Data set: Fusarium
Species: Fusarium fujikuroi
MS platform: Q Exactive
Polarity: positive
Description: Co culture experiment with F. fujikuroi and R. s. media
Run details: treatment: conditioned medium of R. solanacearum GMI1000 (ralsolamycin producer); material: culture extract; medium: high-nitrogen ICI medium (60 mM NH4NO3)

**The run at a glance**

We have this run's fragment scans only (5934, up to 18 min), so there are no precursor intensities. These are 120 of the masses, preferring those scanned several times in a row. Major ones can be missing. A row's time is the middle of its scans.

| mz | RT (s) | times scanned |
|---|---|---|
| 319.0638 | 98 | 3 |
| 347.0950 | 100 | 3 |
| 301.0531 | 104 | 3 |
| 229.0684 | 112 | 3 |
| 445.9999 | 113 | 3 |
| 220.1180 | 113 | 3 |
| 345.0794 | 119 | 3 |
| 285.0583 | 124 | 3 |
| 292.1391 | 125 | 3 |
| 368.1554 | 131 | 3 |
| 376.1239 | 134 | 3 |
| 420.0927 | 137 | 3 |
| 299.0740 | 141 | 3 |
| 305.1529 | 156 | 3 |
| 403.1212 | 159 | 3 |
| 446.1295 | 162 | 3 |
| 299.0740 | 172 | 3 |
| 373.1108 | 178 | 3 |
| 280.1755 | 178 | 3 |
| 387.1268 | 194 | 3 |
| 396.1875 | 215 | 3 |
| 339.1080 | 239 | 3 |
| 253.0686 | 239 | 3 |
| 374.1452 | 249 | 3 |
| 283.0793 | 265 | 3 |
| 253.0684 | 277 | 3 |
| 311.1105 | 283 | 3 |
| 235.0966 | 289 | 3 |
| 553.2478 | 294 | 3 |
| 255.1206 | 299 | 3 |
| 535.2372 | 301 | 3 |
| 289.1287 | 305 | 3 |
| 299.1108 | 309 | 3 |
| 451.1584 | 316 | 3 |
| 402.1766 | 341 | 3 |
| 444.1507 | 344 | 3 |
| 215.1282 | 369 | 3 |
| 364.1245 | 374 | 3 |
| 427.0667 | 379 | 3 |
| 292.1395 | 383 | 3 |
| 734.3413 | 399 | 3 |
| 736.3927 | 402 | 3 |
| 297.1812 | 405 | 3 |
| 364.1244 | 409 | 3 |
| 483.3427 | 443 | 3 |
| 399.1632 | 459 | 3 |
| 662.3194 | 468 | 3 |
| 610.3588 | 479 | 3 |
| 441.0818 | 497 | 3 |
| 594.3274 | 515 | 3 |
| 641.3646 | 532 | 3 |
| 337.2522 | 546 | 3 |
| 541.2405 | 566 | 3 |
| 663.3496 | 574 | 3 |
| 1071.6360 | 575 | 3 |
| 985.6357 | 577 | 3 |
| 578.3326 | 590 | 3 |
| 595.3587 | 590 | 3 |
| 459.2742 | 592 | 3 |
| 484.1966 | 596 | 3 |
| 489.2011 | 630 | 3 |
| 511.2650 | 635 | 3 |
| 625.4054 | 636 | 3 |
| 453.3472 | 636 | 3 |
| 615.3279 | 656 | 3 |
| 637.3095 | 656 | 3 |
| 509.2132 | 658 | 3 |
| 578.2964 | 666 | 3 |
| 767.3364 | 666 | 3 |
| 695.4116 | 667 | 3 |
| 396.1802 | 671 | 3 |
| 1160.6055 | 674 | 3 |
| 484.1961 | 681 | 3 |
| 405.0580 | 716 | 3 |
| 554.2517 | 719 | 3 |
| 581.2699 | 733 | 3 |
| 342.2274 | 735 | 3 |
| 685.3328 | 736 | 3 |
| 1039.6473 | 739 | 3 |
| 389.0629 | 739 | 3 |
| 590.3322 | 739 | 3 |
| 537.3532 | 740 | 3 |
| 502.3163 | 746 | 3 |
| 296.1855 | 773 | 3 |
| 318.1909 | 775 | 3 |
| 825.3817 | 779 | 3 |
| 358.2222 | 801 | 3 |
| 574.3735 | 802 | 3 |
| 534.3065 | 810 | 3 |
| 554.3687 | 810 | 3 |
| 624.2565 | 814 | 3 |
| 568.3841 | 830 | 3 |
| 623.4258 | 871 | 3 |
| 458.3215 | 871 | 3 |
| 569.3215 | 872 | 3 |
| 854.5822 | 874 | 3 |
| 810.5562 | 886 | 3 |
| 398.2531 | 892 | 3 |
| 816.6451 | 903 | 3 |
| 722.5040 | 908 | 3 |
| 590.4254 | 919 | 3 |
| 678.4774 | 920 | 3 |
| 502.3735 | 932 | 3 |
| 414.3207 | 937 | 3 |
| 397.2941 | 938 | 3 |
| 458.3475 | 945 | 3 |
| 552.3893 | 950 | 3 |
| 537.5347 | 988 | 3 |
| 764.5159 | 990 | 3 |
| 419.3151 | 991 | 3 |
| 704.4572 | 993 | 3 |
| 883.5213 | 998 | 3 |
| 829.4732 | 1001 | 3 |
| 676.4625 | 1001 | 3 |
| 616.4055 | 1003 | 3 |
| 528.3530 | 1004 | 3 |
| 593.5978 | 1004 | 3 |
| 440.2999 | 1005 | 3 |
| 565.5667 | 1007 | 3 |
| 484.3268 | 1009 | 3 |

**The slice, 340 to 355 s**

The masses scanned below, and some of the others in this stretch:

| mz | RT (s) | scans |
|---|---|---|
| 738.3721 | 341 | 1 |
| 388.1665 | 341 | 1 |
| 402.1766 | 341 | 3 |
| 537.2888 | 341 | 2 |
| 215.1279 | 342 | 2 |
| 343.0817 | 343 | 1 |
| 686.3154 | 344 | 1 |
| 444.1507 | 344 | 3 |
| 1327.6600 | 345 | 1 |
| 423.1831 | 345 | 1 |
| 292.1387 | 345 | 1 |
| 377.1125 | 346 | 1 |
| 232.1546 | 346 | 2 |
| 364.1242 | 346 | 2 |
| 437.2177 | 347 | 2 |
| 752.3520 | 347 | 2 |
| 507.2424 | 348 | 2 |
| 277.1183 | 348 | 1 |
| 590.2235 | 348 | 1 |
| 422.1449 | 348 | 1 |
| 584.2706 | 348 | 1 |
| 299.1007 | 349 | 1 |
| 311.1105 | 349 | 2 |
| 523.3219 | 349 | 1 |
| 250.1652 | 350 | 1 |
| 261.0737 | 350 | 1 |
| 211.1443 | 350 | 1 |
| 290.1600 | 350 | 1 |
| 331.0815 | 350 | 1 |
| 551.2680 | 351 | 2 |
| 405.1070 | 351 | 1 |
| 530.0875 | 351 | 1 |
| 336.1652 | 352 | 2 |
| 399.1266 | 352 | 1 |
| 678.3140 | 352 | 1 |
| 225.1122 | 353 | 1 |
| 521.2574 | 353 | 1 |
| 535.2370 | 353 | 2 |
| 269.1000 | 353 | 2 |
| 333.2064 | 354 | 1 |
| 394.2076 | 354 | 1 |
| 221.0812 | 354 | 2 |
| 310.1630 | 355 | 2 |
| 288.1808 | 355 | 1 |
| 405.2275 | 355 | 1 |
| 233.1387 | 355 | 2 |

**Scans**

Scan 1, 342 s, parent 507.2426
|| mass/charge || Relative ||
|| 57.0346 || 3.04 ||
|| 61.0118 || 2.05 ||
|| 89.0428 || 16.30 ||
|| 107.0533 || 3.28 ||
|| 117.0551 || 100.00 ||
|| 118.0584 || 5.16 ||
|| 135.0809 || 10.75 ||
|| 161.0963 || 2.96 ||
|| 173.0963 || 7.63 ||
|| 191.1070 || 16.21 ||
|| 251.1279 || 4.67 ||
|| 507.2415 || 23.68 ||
Ion formula probably C27H39O7S+.
Structure candidates for C27H38O7S [M+H]+, most likely first: 0.15 CSCCCOCC(O)COc1ccc(C(C)(C)c2ccc(OCC(O)COC(C)=O)cc2)cc1 (in silico); 0.85 not listed
Fragment ions: 507.2415 precursor; 251.1279 C14H19O4+; 191.1070 C12H15O2+; 173.0963 C12H13O+; 135.0809 C9H11O+; 117.0551 C5H9O3+; 89.0428 C4H9S+

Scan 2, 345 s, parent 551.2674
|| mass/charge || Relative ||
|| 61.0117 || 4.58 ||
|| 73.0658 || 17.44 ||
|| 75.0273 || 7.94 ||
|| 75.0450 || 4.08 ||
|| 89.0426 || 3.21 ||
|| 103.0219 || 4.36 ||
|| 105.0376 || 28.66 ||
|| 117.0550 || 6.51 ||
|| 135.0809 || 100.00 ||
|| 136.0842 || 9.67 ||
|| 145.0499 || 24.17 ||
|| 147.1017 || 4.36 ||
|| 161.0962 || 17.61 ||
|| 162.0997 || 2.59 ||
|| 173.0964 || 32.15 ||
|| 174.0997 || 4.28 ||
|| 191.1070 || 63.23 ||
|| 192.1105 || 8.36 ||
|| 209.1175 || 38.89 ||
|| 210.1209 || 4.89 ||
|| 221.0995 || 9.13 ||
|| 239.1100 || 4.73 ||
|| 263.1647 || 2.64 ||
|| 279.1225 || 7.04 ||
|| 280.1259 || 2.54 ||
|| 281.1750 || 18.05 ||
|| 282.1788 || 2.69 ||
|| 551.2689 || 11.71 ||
Low-mass fragments fit 135.0809 C9H11O+, 117.0550 C5H9O3+. Ranked ion formulas (unconfirmed): C29H43O8S+, score 0.18. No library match.

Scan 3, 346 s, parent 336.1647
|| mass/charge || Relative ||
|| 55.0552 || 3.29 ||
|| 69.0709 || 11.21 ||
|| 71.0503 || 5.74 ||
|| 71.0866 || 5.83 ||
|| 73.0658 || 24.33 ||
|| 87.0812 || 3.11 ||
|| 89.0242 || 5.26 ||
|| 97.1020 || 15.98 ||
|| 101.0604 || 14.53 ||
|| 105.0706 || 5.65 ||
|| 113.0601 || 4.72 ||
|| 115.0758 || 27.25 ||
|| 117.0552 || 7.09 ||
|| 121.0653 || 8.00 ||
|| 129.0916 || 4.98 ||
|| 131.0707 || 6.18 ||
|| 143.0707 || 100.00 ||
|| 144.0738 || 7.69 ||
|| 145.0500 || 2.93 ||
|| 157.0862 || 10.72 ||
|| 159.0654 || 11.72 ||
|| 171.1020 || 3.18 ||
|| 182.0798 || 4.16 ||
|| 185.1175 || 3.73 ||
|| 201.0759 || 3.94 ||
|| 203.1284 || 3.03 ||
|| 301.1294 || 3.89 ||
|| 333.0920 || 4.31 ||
Ranked ion formulas (unconfirmed): C14H26NO8+, score 0.61. Assuming C14H26NO8+: fragment formulas: 159.0654 C7H11O4+, 157.0862 C8H13O3+, 131.0707 C6H11O3+, 129.0916 C7H13O2+, 121.0653 C8H9O+, 117.0552 C5H9O3+, 115.0758 C6H11O2+, 113.0601 C6H9O2+, 105.0706 C8H9+, 101.0604 C5H9O2+, 97.1020 C7H13+, 89.0242 C3H5O3+, 73.0658 C4H9O+, 71.0866 C5H11+, 71.0503 C4H7O+, 69.0709 C5H9+. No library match.

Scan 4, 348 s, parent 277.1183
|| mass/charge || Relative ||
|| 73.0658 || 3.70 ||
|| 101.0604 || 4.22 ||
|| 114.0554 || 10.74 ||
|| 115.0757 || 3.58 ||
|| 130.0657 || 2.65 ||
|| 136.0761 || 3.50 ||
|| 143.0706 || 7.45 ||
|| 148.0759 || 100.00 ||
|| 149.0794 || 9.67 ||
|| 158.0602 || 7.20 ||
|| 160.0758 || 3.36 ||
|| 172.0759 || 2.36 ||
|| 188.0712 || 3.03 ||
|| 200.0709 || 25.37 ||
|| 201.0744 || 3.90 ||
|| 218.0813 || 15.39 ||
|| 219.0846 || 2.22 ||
Ion formula probably C14H17N2O4+.
Fragment ions: 218.0813 C12H12NO3+ (loss of C2H5NO); 200.0709 C12H10NO2+ (loss of C2H7NO2); 158.0602 C10H8NO+; 148.0759 C9H10NO+; 114.0554 C5H8NO2+; 101.0604 C5H9O2+

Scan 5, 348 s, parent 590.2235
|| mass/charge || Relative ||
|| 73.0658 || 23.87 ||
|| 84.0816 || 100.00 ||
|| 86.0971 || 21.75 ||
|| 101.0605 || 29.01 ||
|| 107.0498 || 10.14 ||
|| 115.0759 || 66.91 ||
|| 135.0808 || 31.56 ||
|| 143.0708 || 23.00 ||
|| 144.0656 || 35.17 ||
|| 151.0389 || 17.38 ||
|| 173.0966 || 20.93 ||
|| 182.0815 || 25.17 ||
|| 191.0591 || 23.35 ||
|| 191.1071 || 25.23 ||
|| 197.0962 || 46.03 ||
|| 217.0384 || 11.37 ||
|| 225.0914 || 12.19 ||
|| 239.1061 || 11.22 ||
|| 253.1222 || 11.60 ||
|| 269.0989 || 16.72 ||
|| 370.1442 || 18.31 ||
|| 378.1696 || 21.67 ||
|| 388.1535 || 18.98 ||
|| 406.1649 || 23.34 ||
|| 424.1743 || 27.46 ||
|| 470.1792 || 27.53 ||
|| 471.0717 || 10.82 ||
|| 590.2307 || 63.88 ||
Ranked ion formulas (unconfirmed): C29H36NO12+, score 0.68. Assuming C29H36NO12+: assigned ions: 406.1649 C24H24NO5+, 378.1696 C23H24NO4+, 253.1222 C17H17O2+, 225.0914 C15H13O2+, 197.0962 C14H13O+, 191.1071 C12H15O2+, 182.0815 C9H12NO3+, 173.0966 C12H13O+, 151.0389 C8H7O3+, 144.0656 C6H10NO3+, 135.0808 C9H11O+, 115.0759 C6H11O2+, 107.0498 C7H7O+, 101.0605 C5H9O2+, 86.0971 C5H12N+, 84.0816 C5H10N+, 73.0658 C4H9O+. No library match.

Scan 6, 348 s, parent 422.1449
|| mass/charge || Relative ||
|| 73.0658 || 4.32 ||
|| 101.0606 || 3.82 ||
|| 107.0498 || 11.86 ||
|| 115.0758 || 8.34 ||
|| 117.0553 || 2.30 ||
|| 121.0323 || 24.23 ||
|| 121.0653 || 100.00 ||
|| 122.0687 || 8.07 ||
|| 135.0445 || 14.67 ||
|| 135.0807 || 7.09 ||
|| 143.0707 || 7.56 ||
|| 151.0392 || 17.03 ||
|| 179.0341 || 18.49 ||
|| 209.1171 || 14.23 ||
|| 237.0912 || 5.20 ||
Low-mass fragments fit 135.0807 C9H11O+, 121.0653 C8H9O+, 115.0758 C6H11O2+, 107.0498 C7H7O+. No confident formula. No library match.

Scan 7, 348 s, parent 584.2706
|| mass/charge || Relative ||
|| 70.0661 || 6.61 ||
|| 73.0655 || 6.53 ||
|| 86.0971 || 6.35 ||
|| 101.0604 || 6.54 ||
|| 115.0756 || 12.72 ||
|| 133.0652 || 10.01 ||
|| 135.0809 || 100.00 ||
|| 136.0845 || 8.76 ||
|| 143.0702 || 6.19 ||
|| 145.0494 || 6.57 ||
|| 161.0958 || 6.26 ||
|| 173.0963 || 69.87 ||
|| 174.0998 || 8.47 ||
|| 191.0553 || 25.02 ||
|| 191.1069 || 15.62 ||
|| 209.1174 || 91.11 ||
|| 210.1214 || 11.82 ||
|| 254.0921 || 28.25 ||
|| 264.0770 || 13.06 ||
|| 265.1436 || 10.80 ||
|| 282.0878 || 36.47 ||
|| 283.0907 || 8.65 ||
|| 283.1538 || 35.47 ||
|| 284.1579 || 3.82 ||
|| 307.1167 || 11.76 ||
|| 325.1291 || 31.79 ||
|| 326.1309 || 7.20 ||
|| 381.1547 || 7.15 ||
Low-mass fragments fit 135.0809 C9H11O+, 115.0756 C6H11O2+, 101.0604 C5H9O2+, 86.0971 C5H12N+, 73.0655 C4H9O+. No confident formula. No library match.

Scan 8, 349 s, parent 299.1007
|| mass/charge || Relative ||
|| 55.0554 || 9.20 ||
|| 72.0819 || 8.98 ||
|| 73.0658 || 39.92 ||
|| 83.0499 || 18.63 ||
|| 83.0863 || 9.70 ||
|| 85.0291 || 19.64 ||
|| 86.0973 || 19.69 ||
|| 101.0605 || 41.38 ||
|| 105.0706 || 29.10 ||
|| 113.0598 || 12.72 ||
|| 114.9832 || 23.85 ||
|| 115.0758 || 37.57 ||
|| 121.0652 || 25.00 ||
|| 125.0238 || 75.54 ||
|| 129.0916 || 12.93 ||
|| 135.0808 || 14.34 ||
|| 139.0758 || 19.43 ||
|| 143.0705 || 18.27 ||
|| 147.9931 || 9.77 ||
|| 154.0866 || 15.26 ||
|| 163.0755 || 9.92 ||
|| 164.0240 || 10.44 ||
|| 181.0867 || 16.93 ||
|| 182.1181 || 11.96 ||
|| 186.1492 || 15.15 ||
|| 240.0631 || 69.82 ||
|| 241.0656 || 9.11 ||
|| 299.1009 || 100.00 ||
Low-mass fragments fit 154.0866 C8H12NO2+, 135.0808 C9H11O+, 129.0916 C7H13O2+, 125.0238 C6H5O3+, 121.0652 C8H9O+, 115.0758 C6H11O2+, 113.0598 C6H9O2+, 105.0706 C8H9+, 101.0605 C5H9O2+, 86.0973 C5H12N+, 85.0291 C4H5O2+, 83.0863 C6H11+, 83.0499 C5H7O+. No confident formula. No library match.

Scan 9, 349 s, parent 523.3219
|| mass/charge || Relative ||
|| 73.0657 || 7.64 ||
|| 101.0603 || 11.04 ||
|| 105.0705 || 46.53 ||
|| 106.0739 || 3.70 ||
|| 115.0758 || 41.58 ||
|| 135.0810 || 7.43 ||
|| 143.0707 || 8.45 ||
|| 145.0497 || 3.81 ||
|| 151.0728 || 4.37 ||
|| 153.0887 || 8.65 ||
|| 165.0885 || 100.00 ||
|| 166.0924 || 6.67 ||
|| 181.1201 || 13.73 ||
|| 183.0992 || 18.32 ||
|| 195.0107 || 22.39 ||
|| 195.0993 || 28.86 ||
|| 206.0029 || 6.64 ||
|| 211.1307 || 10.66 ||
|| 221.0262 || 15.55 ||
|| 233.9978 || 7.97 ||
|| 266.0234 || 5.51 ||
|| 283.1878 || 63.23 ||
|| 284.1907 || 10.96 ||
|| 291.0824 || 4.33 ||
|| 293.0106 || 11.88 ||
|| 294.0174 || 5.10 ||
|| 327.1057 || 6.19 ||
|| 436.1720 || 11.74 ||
Low-mass fragments fit 135.0810 C9H11O+, 115.0758 C6H11O2+, 105.0705 C8H9+, 101.0603 C5H9O2+, 73.0657 C4H9O+. No confident formula. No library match.

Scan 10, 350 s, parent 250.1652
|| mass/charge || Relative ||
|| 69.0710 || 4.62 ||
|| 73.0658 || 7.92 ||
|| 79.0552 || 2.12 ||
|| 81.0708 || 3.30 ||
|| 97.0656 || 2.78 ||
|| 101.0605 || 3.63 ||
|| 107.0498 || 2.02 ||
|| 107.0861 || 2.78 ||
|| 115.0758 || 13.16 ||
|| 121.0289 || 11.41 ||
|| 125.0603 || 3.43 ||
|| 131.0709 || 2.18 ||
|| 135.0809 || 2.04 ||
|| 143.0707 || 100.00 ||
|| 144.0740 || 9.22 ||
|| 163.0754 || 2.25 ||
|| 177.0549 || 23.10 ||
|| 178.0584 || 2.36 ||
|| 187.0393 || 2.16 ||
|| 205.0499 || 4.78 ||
Ion formula probably C11H24NO5+. Some main peaks are unassigned, so the spectrum may be mixed.

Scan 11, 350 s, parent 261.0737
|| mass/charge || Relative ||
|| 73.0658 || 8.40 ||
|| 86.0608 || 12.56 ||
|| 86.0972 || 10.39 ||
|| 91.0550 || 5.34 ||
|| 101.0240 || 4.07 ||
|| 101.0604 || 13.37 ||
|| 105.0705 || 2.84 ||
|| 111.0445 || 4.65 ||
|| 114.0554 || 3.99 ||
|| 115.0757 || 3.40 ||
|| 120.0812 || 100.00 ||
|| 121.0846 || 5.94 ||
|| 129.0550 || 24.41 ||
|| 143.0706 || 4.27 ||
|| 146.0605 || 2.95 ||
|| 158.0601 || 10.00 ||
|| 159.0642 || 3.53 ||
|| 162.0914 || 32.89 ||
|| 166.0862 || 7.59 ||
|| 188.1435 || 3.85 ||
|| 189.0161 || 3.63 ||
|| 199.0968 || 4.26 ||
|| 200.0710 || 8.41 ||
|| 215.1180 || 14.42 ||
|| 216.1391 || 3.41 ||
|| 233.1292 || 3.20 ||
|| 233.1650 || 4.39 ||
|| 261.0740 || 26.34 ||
Low-mass fragments fit 129.0550 C6H9O3+, 101.0604 C5H9O2+, 91.0550 C7H7+, 86.0972 C5H12N+, 86.0608 C4H8NO+. No confident formula. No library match.

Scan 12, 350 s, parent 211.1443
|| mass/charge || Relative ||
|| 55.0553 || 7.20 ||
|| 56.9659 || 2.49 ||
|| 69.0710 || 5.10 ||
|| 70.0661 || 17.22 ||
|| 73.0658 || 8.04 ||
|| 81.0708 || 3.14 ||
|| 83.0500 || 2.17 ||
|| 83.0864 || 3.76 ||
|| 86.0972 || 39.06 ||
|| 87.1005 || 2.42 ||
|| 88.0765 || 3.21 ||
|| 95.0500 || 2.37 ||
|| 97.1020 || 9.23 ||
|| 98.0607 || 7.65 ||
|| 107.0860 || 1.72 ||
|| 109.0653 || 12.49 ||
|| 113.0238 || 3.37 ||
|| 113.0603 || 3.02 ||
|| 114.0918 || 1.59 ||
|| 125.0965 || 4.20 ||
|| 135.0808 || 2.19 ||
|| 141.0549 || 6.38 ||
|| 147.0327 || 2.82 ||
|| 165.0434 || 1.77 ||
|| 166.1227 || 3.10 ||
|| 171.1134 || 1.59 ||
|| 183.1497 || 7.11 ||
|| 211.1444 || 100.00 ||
[M+H]+ of C11H18N2O2; probably Cyclo(proline-leucine), CC(C)CC1NC(=O)C2CCCN2C1=O or a near isomer. Class: Carboxylic acids and derivatives.
Structure candidates for C11H18N2O2 [M+H]+, most likely first: 0.44 Cyclo(proline-leucine), CC(C)CC1NC(=O)C2CCCN2C1=O; 0.56 not listed
Fragment ions: 211.1444 precursor; 183.1497 C10H19N2O+ (loss of CO); 171.1134 C8H15N2O2+ (loss of C3H4); 166.1227 C10H16NO+ (loss of CH3NO); 135.0808 C9H11O+ (loss of C2H8N2O); 125.0965 C8H13O+ (loss of C3H6N2O); 114.0918 C6H12NO+ (loss of C5H7NO); 113.0603 C6H9O2+ (loss of C5H10N2); 109.0653 C7H9O+; 107.0860 C8H11+; 98.0607 C5H8NO+; 97.1020 C7H13+; 95.0500 C6H7O+; 88.0765 C4H10NO+; 86.0972 C5H12N+; 83.0864 C6H11+; 83.0500 C5H7O+; 81.0708 C6H9+; 73.0658 C4H9O+; 70.0661 C4H8N+; 69.0710 C5H9+; 55.0553 C4H7+

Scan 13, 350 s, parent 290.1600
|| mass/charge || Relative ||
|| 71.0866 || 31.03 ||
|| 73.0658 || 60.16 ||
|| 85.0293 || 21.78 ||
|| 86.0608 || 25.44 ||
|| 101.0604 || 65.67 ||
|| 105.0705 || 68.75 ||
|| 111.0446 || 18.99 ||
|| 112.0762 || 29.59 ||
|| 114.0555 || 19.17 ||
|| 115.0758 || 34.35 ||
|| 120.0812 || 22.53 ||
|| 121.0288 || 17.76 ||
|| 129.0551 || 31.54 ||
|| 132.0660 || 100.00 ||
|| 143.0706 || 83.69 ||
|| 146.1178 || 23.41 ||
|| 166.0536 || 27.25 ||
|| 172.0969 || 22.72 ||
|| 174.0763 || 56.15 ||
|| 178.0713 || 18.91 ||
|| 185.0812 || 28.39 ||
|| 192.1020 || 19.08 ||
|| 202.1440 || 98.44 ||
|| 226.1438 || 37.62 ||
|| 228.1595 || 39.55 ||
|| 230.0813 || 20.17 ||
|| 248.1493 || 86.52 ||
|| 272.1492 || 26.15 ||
C13H24NO6+; most likely C13H23NO6 as [M+H]+. No structure assigned.
Fragment ions: 272.1492 C13H22NO5+ (loss of H2O); 248.1493 C11H22NO5+ (loss of C2H2O); 228.1595 C12H22NO3+ (loss of CH2O3); 226.1438 C12H20NO3+ (loss of CH2O2 + H2O); 202.1440 C10H20NO3+ (loss of C3H4O3); 192.1020 C11H14NO2+; 185.0812 C9H13O4+; 178.0713 C6H12NO5+; 174.0763 C7H12NO4+; 172.0969 C8H14NO3+; 146.1178 C7H16NO2+; 132.0660 C5H10NO3+; 129.0551 C6H9O3+; 121.0288 C7H5O2+; 120.0812 C8H10N+; 115.0758 C6H11O2+; 114.0555 C5H8NO2+; 112.0762 C6H10NO+; 111.0446 C6H7O2+; 105.0705 C8H9+; 101.0604 C5H9O2+; 86.0608 C4H8NO+; 85.0293 C4H5O2+; 73.0658 C4H9O+; 71.0866 C5H11+

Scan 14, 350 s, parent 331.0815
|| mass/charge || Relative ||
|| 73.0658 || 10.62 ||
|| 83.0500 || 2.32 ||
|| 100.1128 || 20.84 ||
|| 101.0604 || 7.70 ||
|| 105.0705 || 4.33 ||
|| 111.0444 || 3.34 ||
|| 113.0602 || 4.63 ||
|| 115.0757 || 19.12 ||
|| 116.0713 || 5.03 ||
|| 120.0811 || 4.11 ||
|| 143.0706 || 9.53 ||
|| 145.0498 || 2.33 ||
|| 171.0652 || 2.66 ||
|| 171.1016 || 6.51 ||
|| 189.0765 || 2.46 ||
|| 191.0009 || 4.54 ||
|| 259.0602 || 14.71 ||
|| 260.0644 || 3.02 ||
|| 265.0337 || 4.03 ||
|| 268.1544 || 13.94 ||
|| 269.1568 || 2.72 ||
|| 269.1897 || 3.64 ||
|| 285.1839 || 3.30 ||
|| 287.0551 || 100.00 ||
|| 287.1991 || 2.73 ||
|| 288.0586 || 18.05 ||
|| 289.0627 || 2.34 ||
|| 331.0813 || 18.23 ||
Low-mass fragments fit 116.0713 C5H10NO2+, 115.0757 C6H11O2+, 101.0604 C5H9O2+, 100.1128 C6H14N+. No confident formula. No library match.

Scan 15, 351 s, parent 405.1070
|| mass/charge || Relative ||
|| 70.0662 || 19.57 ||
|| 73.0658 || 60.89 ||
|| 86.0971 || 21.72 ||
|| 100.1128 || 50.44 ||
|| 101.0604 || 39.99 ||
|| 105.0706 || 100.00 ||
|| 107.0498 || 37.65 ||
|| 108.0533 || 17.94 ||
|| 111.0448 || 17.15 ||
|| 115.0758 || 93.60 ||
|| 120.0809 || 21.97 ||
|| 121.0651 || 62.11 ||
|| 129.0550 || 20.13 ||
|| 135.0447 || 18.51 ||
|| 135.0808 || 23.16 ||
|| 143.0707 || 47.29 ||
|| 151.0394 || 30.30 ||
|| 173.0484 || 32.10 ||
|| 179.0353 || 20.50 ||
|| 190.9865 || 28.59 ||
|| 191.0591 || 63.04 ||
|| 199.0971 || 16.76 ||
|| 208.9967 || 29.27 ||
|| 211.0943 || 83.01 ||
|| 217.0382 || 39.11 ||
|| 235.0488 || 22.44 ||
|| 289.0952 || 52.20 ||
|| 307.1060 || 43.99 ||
Low-mass fragments fit 135.0808 C9H11O+, 129.0550 C6H9O3+, 121.0651 C8H9O+, 120.0809 C8H10N+, 115.0758 C6H11O2+, 111.0448 C6H7O2+, 107.0498 C7H7O+, 105.0706 C8H9+, 101.0604 C5H9O2+, 100.1128 C6H14N+, 86.0971 C5H12N+. No confident formula. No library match.

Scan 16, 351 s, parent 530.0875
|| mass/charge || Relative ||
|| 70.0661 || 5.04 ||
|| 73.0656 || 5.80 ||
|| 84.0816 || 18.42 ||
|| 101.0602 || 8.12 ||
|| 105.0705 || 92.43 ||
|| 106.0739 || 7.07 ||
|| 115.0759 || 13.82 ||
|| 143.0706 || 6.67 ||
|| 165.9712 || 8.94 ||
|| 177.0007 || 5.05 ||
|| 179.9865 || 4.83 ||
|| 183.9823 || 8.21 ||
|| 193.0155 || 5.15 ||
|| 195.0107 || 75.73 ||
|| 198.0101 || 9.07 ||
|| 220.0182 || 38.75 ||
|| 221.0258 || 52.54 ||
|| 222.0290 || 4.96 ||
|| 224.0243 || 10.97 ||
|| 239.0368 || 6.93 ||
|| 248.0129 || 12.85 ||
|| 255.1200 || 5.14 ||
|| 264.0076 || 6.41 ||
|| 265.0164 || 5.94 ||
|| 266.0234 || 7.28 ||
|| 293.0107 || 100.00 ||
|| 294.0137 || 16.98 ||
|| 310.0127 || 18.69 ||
Low-mass fragments fit 115.0759 C6H11O2+, 105.0705 C8H9+, 101.0602 C5H9O2+, 84.0816 C5H10N+, 73.0656 C4H9O+. No confident formula. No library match.

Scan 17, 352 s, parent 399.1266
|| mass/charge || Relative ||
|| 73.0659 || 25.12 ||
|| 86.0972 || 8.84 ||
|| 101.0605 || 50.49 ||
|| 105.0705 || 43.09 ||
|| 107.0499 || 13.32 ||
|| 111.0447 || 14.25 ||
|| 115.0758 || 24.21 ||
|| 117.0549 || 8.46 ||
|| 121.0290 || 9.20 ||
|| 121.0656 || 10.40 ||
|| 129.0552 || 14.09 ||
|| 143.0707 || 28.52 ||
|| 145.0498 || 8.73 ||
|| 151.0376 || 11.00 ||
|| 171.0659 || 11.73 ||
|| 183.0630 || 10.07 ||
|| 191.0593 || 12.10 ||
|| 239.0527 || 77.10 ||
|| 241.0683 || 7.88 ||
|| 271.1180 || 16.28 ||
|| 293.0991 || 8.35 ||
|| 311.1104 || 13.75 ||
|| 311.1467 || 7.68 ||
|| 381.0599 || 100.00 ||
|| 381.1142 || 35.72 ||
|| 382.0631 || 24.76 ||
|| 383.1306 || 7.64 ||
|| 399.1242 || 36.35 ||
Low-mass fragments fit 171.0659 C8H11O4+, 129.0552 C6H9O3+, 121.0656 C8H9O+, 117.0549 C5H9O3+, 115.0758 C6H11O2+, 111.0447 C6H7O2+, 107.0499 C7H7O+, 105.0705 C8H9+, 101.0605 C5H9O2+, 86.0972 C5H12N+. No confident formula. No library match.

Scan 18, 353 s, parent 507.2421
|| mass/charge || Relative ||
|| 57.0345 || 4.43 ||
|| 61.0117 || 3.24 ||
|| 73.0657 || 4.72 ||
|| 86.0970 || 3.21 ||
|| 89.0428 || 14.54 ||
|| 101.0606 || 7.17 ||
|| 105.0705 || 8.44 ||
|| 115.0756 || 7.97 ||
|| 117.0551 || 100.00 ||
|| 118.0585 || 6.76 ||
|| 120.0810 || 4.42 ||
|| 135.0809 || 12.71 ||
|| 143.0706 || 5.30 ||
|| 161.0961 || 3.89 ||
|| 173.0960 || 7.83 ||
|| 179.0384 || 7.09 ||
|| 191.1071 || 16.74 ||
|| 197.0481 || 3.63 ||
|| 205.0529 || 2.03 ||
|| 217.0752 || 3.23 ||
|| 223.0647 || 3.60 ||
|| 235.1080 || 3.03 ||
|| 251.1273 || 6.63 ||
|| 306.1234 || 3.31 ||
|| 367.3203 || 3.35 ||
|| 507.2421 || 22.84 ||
Ion formula probably C27H39O7S+.
Structure candidates for C27H38O7S [M+H]+, most likely first: 0.15 CSCCCOCC(O)COc1ccc(C(C)(C)c2ccc(OCC(O)COC(C)=O)cc2)cc1 (in silico); 0.85 not listed
Fragment ions: 507.2421 precursor; 191.1071 C12H15O2+; 179.0384 C6H11O4S+; 173.0960 C12H13O+; 135.0809 C9H11O+; 117.0551 C5H9O3+; 115.0756 C6H11O2+; 105.0705 C8H9+; 101.0606 C5H9O2+; 89.0428 C4H9S+; 73.0657 C4H9O+; 57.0345 C3H5O+

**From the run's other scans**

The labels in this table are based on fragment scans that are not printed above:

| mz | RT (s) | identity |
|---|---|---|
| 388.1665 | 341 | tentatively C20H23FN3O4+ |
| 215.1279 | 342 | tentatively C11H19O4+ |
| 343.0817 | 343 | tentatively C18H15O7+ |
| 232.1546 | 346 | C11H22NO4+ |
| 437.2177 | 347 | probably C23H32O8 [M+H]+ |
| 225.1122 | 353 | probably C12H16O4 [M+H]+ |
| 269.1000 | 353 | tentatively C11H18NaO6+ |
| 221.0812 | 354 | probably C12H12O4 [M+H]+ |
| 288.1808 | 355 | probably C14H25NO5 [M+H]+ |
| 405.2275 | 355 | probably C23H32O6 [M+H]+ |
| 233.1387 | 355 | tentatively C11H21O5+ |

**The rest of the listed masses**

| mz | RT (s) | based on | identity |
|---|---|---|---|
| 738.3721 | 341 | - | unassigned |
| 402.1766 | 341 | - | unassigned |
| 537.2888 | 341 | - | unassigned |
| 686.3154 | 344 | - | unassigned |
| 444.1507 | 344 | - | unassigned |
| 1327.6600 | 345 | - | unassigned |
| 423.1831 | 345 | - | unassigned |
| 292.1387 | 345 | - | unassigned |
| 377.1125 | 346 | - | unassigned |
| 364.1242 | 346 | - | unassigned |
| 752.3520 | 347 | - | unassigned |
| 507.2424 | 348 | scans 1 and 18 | tentatively C27H39O7S+ |
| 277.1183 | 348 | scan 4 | tentatively C14H17N2O4+ |
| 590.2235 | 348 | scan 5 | unassigned |
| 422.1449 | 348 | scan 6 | unassigned |
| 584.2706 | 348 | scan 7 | unassigned |
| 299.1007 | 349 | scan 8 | unassigned |
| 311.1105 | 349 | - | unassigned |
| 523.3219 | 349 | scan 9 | unassigned |
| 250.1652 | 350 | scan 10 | tentatively C11H24NO5+ (the spectrum may be mixed) |
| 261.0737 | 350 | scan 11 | unassigned |
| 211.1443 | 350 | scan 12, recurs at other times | likely Cyclo(proline-leucine) or an isomer, C11H18N2O2 [M+H]+ (perhaps background, or a peak's tail) |
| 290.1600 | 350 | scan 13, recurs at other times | probably C13H23NO6 [M+H]+ (perhaps background, or a peak's tail) |
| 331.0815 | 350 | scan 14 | unassigned |
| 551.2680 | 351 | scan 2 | unassigned |
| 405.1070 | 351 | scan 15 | unassigned |
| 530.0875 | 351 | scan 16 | unassigned |
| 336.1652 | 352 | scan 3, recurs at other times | unassigned (perhaps background, or a peak's tail) |
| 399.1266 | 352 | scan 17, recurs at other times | unassigned (perhaps background, or a peak's tail) |
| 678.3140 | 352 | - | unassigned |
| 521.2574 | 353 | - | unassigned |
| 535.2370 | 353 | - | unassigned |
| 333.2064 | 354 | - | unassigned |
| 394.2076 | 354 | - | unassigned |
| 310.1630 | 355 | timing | probably [M+Na]+ of the molecule that gives 288.1808 (C14H25NO5) |

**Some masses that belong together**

- At 355 s, 2 masses probably come from one molecule, C14H25NO5: 288.1808 [M+H]+ and 310.1630 [M+Na]+.